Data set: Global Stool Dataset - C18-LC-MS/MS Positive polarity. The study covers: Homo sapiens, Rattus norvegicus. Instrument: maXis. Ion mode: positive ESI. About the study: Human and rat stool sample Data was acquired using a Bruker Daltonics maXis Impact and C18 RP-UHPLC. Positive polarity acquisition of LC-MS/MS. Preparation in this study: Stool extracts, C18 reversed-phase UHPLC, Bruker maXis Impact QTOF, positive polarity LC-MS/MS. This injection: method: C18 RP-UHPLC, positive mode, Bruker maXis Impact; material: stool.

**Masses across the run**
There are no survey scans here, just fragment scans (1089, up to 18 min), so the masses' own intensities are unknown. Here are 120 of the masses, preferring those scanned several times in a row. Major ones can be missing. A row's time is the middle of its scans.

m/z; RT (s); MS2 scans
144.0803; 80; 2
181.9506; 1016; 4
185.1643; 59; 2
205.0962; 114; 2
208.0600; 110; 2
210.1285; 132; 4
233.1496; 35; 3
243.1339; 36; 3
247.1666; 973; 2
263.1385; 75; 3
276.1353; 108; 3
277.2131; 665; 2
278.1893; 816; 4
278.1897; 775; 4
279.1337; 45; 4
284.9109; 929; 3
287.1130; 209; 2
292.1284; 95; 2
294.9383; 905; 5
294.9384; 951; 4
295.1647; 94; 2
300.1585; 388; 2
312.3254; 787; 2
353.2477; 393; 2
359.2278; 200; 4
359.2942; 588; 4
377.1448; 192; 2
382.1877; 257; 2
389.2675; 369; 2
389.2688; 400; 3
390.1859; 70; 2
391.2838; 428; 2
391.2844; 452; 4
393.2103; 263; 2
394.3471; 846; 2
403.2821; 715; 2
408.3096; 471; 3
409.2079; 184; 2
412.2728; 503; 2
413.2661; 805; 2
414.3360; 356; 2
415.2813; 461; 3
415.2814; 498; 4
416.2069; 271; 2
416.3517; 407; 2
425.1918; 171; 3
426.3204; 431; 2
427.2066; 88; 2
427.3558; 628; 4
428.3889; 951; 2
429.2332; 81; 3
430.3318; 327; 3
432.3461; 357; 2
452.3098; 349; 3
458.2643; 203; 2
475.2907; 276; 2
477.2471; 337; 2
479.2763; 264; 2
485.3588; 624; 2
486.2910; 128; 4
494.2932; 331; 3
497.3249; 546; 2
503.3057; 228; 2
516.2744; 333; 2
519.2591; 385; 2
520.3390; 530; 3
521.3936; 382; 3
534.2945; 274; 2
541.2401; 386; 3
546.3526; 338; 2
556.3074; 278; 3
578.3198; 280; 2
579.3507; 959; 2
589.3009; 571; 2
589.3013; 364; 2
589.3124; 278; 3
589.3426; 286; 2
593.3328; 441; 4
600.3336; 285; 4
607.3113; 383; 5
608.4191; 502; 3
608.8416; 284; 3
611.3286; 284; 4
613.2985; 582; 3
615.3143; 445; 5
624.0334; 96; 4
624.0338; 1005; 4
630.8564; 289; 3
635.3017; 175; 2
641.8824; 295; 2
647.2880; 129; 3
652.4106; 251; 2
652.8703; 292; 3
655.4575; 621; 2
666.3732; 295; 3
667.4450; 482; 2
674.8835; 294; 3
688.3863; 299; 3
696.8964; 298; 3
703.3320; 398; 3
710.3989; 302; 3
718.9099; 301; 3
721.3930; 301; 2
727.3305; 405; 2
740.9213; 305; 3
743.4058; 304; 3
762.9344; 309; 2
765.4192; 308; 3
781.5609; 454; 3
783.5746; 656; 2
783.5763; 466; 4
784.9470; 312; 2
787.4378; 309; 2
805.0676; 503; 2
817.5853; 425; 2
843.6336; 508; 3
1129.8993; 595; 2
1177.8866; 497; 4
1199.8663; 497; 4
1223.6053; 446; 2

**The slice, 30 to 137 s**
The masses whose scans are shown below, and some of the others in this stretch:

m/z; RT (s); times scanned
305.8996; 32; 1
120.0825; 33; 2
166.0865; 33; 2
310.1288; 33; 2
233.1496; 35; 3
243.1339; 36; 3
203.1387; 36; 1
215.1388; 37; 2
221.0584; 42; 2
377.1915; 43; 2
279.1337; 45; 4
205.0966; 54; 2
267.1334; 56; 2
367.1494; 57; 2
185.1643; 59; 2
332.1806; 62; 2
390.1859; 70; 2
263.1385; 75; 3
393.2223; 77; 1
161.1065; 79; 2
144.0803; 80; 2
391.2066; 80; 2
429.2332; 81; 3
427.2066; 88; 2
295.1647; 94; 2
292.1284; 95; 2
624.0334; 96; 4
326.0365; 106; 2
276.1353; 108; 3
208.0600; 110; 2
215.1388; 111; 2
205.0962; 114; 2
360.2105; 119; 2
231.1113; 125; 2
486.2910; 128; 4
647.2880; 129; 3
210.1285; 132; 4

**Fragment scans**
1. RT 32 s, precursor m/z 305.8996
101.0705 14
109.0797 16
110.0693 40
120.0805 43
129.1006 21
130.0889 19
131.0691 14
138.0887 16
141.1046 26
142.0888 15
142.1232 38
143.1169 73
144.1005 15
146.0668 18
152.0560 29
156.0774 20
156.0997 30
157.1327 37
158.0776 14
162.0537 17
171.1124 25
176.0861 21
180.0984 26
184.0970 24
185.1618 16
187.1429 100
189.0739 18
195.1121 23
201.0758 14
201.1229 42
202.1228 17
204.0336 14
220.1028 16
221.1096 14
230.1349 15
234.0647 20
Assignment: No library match. No confident formula. Low-mass fragments fit 101.0705 C4H9N2O+.

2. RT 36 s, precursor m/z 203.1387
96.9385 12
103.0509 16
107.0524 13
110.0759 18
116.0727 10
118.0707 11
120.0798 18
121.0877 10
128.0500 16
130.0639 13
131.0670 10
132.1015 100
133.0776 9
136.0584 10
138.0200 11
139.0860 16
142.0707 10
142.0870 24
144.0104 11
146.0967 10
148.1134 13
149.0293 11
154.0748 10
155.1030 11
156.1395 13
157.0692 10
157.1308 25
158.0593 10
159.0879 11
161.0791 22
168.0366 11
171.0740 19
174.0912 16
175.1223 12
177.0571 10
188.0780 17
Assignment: C9H19N2O3+; most likely C9H18N2O3 as [M+H]+. No structure assigned.

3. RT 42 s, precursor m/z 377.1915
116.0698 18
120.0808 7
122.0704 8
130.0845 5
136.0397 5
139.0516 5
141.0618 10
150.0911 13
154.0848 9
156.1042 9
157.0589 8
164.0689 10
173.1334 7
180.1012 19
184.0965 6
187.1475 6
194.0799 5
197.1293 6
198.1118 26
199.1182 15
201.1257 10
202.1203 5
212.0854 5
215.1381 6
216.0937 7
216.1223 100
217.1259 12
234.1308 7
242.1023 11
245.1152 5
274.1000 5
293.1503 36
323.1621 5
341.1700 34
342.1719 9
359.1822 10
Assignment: C16H29N2O8+; most likely C16H28N2O8 as [M+H]+. No structure assigned. Likely class: Carboxylic acids and derivatives.
Annotated peaks: 359.1822 = C16H27N2O7+ loss of H2O | 341.1700 = C16H25N2O6+ loss of 2 H2O | 293.1503 = C15H21N2O4+ | 245.1152 = C15H17O3+ | 242.1023 = C11H16NO5+ loss of C5H13NO3 | 216.1223 = C10H18NO4+ loss of C6H11NO4 | 215.1381 = C10H19N2O3+ loss of C6H10O5 | 201.1257 = C14H17O+ | 198.1118 = C10H16NO3+ loss of C6H13NO5 | 194.0799 = C10H12NO3+ | 187.1475 = C14H19+ | 184.0965 = C9H14NO3+ loss of C7H15NO5 | 180.1012 = C10H14NO2+ loss of C6H15NO6 | 154.0848 = C8H12NO2+ | 150.0911 = C9H12NO+ | 136.0397 = C7H6NO2+ | 120.0808 = C8H10N+ | 116.0698 = C5H10NO2+
Possible structures for C16H28N2O8 [M+H]+ (probability): 14% CC(C)C(NCC(=O)C(O)C(O)C(O)CO)C(=O)N1CCCC1C(=O)O (in silico) | 86% other

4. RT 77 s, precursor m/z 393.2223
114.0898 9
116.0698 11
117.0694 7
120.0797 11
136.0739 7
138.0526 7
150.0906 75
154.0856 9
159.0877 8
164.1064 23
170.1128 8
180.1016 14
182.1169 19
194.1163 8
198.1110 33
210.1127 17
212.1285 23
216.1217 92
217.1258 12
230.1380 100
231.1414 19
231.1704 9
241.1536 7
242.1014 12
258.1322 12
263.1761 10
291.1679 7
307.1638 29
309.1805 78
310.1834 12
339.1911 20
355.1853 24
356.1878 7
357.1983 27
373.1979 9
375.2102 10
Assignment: C17H33N2O8+; most likely C17H32N2O8 as [M+H]+. No structure assigned. Likely class: Carboxylic acids and derivatives.
Annotated peaks: 375.2102 = C17H31N2O7+ loss of H2O | 339.1911 = C17H27N2O5+ loss of 3 H2O | 309.1805 = C16H25N2O4+ | 307.1638 = C16H23N2O4+ | 291.1679 = C16H23N2O3+ | 263.1761 = C15H23N2O2+ | 258.1322 = C12H20NO5+ loss of C5H13NO3 | 241.1536 = C12H21N2O3+ loss of C5H12O5 | 231.1704 = C11H23N2O3+ loss of C6H10O5 | 230.1380 = C11H20NO4+ loss of C6H13NO4 | 216.1217 = C10H18NO4+ loss of C7H15NO4 | 212.1285 = C11H18NO3+ loss of C6H15NO5 | 210.1127 = C11H16NO3+ | 198.1110 = C10H16NO3+ loss of C7H17NO5 | 194.1163 = C11H16NO2+ | 182.1169 = C10H16NO2+ | 180.1016 = C10H14NO2+ | 164.1064 = C10H14NO+ | 154.0856 = C8H12NO2+ | 150.0906 = C9H12NO+ | 120.0797 = C8H10N+ | 117.0694 = C9H9+ | 116.0698 = C5H10NO2+

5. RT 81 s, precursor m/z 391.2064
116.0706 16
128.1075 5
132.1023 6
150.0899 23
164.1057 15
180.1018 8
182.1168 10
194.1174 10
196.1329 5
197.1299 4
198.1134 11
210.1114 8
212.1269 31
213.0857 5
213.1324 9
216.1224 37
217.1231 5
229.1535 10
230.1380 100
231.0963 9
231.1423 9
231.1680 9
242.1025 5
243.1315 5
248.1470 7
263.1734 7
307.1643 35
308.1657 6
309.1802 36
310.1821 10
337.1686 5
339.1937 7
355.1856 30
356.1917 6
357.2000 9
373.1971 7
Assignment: C17H31N2O8+; most likely C17H30N2O8 as [M+H]+. No structure assigned. Likely class: Carboxylic acids and derivatives.
Annotated peaks: 373.1971 = C17H29N2O7+ loss of H2O | 355.1856 = C17H27N2O6+ loss of 2 H2O | 309.1802 = C16H25N2O4+ | 307.1643 = C16H23N2O4+ | 263.1734 = C15H23N2O2+ | 248.1470 = C11H22NO5+ loss of C6H9NO3 | 242.1025 = C11H16NO5+ loss of C6H15NO3 | 231.0963 = C9H15N2O5+ loss of C8H16O3 | 230.1380 = C11H20NO4+ loss of C6H11NO4 | 229.1535 = C11H21N2O3+ loss of C6H10O5 | 216.1224 = C10H18NO4+ loss of C7H13NO4 | 213.0857 = C9H13N2O4+ loss of C8H18O4 | 212.1269 = C11H18NO3+ loss of C6H13NO5 | 210.1114 = C11H16NO3+ loss of C6H15NO5 | 196.1329 = C11H18NO2+ loss of C6H13NO6 | 194.1174 = C11H16NO2+ loss of C6H15NO6 | 182.1168 = C10H16NO2+ | 180.1018 = C10H14NO2+ | 164.1057 = C10H14NO+ | 150.0899 = C9H12NO+ | 132.1023 = C6H14NO2+ | 128.1075 = C7H14NO+ | 116.0706 = C5H10NO2+
Possible structures for C17H30N2O8 [M+H]+ (probability): 12% CC(C)CC(NCC(=O)C(O)C(O)C(O)CO)C(=O)N1CCCC1C(=O)O (in silico) | 4% CCC(C)C(NCC(=O)C(O)C(O)C(O)CO)C(=O)N1CCCC1C(=O)O (in silico) | 84% other

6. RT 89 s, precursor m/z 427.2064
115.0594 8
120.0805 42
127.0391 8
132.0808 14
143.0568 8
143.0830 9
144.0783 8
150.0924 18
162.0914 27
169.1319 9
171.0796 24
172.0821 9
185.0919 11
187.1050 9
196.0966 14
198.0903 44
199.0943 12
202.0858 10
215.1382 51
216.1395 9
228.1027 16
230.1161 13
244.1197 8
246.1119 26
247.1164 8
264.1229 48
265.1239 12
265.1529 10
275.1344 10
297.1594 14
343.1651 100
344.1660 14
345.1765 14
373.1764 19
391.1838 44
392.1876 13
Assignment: C20H31N2O8+; most likely C20H30N2O8 as [M+H]+. No structure assigned. Likely class: Carboxylic acids and derivatives.
Annotated peaks: 391.1838 = C20H27N2O6+ loss of 2 H2O | 373.1764 = C20H25N2O5+ loss of 3 H2O | 345.1765 = C16H27NO7+• | 343.1651 = C19H23N2O4+ | 297.1594 = C18H21N2O2+ | 265.1529 = C14H21N2O3+ loss of C6H10O5 | 264.1229 = C14H18NO4+ loss of C6H13NO4 | 246.1119 = C14H16NO3+ loss of C6H15NO5 | 230.1161 = C14H16NO2+ loss of C6H15NO6 | 215.1382 = C10H19N2O3+ | 202.0858 = C12H12NO2+ | 198.0903 = C13H12NO+ | 196.0966 = C10H14NO3+ | 185.0919 = C8H13N2O3+ | 171.0796 = C12H11O+ | 162.0914 = C10H12NO+ | 132.0808 = C9H10N+ | 127.0391 = C6H7O3+ | 120.0805 = C8H10N+
Possible structures for C20H30N2O8 [M+H]+ (probability): 13% CC(C)C(NC(=O)C(Cc1ccccc1)NCC(=O)C(O)C(O)C(O)CO)C(=O)O (in silico) | 87% other

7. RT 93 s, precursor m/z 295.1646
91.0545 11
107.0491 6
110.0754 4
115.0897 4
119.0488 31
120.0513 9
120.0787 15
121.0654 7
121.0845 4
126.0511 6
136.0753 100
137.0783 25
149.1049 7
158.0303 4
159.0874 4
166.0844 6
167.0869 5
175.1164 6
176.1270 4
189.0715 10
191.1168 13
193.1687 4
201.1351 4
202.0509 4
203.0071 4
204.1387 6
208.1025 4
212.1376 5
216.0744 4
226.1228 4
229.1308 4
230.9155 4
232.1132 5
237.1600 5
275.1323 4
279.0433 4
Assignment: C15H23N2O4+; most likely C15H22N2O4 as [M+H]+. No structure assigned. Likely class: Carboxylic acids and derivatives.
Annotated peaks: 237.1600 = C13H21N2O2+ loss of C2H2O2 | 204.1387 = C13H18NO+ loss of C2H5NO3 | 193.1687 = C12H21N2+ loss of C3H2O4 | 191.1168 = C11H15N2O+ loss of C4H8O3 | 176.1270 = C8H18NO3+ loss of C7H5NO | 136.0753 = C8H10NO+ loss of C7H13NO3 | 119.0488 = C8H7O+ loss of C7H16N2O3 | 107.0491 = C7H7O+ loss of C8H16N2O3 | 91.0545 = C7H7+

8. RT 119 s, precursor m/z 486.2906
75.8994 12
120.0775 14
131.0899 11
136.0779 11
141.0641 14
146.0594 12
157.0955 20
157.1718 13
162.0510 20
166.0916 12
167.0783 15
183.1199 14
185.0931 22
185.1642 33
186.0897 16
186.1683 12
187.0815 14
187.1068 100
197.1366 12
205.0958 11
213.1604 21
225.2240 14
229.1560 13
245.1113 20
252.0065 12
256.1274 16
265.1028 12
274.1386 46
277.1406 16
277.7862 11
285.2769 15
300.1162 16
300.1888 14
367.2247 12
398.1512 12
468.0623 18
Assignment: C22H40N5O7+; most likely C22H39N5O7 as [M+H]+. No structure assigned. This scan alone may not settle the call.
Annotated peaks: 285.2769 = C18H37O2+ | 277.1406 = C14H19N3O3+• | 274.1386 = C11H20N3O5+ | 265.1028 = C9H17N2O7+ | 256.1274 = C11H18N3O4+ | 229.1560 = C14H19N3+• | 205.0958 = C11H13N2O2+ | 187.1068 = C8H15N2O3+ | 187.0815 = C6H11N4O3+ | 185.1642 = C10H21N2O+ | 185.0931 = C11H11N3+• | 162.0510 = C4H8N3O4+ | 146.0594 = C9H8NO+
Possible structures for C22H39N5O7 [M+H]+ (probability): 25% CC(C)CC(NC(=O)C(N)C(C)C)C(=O)NC(CO)C(=O)N1CCCC1C(=O)NC(C)C(=O)O | 4% CCC(C)C(NC(=O)C(N)C(C)C)C(=O)NC(CO)C(=O)N1CCCC1C(=O)NC(C)C(=O)O (in silico) | 71% other

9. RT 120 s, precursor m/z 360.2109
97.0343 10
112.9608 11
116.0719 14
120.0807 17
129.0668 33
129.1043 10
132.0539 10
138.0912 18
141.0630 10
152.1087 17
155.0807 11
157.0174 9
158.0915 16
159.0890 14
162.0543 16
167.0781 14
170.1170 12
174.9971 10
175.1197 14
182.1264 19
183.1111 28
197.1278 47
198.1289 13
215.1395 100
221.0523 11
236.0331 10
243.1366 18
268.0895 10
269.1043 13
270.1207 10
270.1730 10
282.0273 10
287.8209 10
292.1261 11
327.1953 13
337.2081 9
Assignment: Ion formula probably C16H30N3O6+. This scan alone may not settle the call.
Annotated peaks: 243.1366 = C14H17N3O+• | 215.1395 = C10H19N2O3+ loss of C6H11NO3 | 197.1278 = C10H17N2O2+ loss of C6H13NO4 | 174.9971 = C4H3N2O6+ loss of C12H27N | 170.1170 = C9H16NO2+ loss of C7H14N2O4 | 162.0543 = C9H8NO2+ | 158.0915 = C6H12N3O2+ | 155.0807 = C7H11N2O2+ | 138.0912 = C8H12NO+ | 120.0807 = C8H10N+

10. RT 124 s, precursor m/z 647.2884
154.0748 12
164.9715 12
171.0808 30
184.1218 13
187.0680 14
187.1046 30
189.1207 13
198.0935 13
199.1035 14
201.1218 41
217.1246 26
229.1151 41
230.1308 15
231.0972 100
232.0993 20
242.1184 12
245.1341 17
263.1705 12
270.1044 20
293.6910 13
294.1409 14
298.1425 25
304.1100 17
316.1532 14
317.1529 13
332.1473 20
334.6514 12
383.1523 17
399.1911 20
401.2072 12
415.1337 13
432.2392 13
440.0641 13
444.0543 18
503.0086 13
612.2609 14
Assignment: C26H43N6O13+; most likely C26H42N6O13 as [M+H]+. No structure assigned. This scan alone may not settle the call.
Annotated peaks: 415.1337 = C17H23N2O10+ | 401.2072 = C22H29N2O5+ | 332.1473 = C18H22NO5+ | 298.1425 = C18H20NO3+ | 294.1409 = C9H20N5O6+ | 270.1044 = C6H16N5O7+ | 263.1705 = C10H23N4O4+ | 245.1341 = C8H17N6O3+ | 229.1151 = C8H15N5O3+• | 201.1218 = C9H17N2O3+ | 199.1035 = C4H15N4O5+ | 171.0808 = C12H11O+

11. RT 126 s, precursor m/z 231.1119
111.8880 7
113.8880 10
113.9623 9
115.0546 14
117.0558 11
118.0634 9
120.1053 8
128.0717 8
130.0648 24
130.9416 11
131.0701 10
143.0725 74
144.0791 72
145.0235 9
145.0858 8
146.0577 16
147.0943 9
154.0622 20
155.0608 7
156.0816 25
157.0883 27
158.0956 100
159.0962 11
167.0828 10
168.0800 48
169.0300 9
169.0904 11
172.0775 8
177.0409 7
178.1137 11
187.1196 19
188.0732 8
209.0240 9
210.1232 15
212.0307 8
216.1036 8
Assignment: Composition C13H15N2O2+; not identified further. This scan alone may not settle the call.
Annotated peaks: 168.0800 = C12H10N+ loss of CH5NO2 | 158.0956 = C11H12N+ loss of C2H3NO2 | 157.0883 = C11H11N+• | 155.0608 = C10H7N2+ loss of C3H8O2 | 143.0725 = C10H9N+• | 130.0648 = C9H8N+ loss of C4H7NO2 | 115.0546 = C9H7+ loss of C4H8N2O2
Possible structures for C13H14N2O2 [M+H]+ (probability): 13% Tetrahydroharman-3-carboxylic acid, CC1NC(C(=O)O)Cc2c1[nH]c1ccccc21 | 87% other

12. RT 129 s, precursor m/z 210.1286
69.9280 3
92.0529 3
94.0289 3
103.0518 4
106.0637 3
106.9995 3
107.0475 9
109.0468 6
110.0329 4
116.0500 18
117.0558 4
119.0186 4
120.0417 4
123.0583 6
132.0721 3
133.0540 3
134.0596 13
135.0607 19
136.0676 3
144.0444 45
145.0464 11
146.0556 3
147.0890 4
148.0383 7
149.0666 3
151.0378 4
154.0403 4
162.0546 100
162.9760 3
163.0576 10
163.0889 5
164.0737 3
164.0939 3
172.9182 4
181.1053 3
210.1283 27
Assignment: Ion formula probably C12H17FNO+. This spectrum alone may not be enough to confirm it. Some main peaks are unassigned, so the spectrum may be mixed.

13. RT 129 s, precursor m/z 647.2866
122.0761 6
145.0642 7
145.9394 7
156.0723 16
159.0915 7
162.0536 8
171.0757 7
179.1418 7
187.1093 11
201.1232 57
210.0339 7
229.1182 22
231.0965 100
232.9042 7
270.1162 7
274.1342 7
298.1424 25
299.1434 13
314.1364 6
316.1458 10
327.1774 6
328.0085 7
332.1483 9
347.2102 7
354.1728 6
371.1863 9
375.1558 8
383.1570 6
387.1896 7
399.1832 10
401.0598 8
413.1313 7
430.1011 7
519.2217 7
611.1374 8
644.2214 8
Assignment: C26H43N6O13+; most likely C26H42N6O13 as [M+H]+. No structure assigned. This scan alone may not settle the call.
Annotated peaks: 519.2217 = C16H35N6O13+ loss of C10H8 | 387.1896 = C21H27N2O5+ | 347.2102 = C23H27N2O+ | 316.1458 = C8H22N5O8+ | 298.1424 = C18H20NO3+ | 231.0965 = C9H15N2O5+ | 201.1232 = C9H17N2O3+ | 187.1093 = C11H13N3+• | 179.1418 = C12H19O+ | 171.0757 = C7H11N2O3+ | 162.0536 = C9H8NO2+ | 159.0915 = C10H11N2+ | 145.0642 = C10H9O+

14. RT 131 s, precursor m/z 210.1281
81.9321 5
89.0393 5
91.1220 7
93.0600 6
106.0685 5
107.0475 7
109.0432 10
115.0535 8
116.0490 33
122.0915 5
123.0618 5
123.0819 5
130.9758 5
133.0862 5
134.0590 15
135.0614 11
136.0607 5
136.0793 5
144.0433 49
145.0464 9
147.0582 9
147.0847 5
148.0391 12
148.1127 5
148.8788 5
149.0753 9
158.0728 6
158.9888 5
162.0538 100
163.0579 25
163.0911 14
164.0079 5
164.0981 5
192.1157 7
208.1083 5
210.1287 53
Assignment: Ion formula probably C12H17FNO+. This spectrum alone may not be enough to confirm it. Some main peaks are unassigned, so the spectrum may be mixed.

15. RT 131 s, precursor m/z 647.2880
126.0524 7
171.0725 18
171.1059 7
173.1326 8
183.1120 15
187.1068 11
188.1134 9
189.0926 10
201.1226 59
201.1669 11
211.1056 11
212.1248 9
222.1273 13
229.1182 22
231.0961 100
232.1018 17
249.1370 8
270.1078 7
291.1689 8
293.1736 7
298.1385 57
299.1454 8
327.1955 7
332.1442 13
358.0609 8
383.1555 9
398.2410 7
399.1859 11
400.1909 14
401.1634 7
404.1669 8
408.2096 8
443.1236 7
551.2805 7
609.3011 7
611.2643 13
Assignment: C26H43N6O13+; most likely C26H42N6O13 as [M+H]+. No structure assigned. This scan alone may not settle the call.
Annotated peaks: 611.2643 = C26H39N6O11+ loss of 2 H2O | 443.1236 = C13H23N4O13+ | 400.1909 = C14H30N3O10+ | 327.1955 = C21H27O3+ | 298.1385 = C13H20N3O5+ | 291.1689 = C16H23N2O3+ | 270.1078 = C11H16N3O5+ | 249.1370 = C17H17N2+ | 231.0961 = C9H15N2O5+ | 222.1273 = C16H16N+ | 201.1226 = C9H17N2O3+ | 188.1134 = C6H14N5O2+ | 187.1068 = C8H15N2O3+ | 183.1120 = C9H15N2O2+ | 173.1326 = C13H17+

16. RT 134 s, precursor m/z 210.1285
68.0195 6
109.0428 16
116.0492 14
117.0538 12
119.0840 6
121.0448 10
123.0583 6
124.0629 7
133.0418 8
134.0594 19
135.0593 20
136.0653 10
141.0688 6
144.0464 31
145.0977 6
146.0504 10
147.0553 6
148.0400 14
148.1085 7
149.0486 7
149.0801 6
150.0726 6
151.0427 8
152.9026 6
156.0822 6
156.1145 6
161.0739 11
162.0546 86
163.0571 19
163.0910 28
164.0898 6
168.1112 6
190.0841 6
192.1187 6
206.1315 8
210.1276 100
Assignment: Ion formula probably C12H17FNO+. This spectrum alone may not be enough to confirm it. Some main peaks are unassigned, so the spectrum may be mixed.

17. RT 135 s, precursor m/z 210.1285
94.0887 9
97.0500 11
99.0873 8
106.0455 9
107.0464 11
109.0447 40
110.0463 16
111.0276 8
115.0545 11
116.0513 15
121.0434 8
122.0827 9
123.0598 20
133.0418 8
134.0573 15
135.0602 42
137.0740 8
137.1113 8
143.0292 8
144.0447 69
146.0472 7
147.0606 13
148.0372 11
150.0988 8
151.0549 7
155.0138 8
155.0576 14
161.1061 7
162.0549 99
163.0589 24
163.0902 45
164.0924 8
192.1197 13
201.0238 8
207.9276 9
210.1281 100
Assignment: Ion formula probably C12H17FNO+. This spectrum alone may not be enough to confirm it.

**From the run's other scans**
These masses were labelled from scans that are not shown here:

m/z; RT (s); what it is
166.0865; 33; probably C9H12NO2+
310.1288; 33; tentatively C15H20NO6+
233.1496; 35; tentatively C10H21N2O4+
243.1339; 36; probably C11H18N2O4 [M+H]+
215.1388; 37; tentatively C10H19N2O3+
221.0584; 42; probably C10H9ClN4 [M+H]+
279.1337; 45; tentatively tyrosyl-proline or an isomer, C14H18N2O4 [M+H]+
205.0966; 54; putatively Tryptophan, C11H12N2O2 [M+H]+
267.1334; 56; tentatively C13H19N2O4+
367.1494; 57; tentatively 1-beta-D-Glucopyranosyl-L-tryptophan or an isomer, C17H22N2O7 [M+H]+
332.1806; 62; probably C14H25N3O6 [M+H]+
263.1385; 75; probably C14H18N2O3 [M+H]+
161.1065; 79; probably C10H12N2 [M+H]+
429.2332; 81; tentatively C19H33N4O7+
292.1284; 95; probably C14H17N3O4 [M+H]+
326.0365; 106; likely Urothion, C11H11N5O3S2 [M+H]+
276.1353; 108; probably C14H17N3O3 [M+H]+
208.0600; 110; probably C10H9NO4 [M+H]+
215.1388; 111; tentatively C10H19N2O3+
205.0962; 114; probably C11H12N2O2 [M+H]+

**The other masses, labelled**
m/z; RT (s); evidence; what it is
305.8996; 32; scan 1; unknown
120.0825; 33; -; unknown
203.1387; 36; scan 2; probably C9H18N2O3 [M+H]+
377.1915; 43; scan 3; probably C16H28N2O8 [M+H]+
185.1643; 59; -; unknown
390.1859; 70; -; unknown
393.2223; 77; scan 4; probably C17H32N2O8 [M+H]+
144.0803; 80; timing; probably [M+H-NH3]+ of the molecule that gives 161.1065 (C10H12N2)
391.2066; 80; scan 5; probably C17H30N2O8 [M+H]+
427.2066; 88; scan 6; probably C20H30N2O8 [M+H]+
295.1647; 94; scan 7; probably C15H22N2O4 [M+H]+
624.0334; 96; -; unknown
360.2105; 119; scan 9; tentatively C16H30N3O6+
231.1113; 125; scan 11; probably C13H15N2O2+
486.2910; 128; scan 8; probably C22H39N5O7 [M+H]+
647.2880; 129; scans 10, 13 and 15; probably C26H42N6O13 [M+H]+
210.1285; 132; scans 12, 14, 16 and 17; tentatively C12H17FNO+ (the spectrum may be mixed)

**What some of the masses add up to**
- At 79 s, 2 masses probably come from one molecule, C10H12N2: 161.1065 [M+H]+ and 144.0803 [M+H-NH3]+.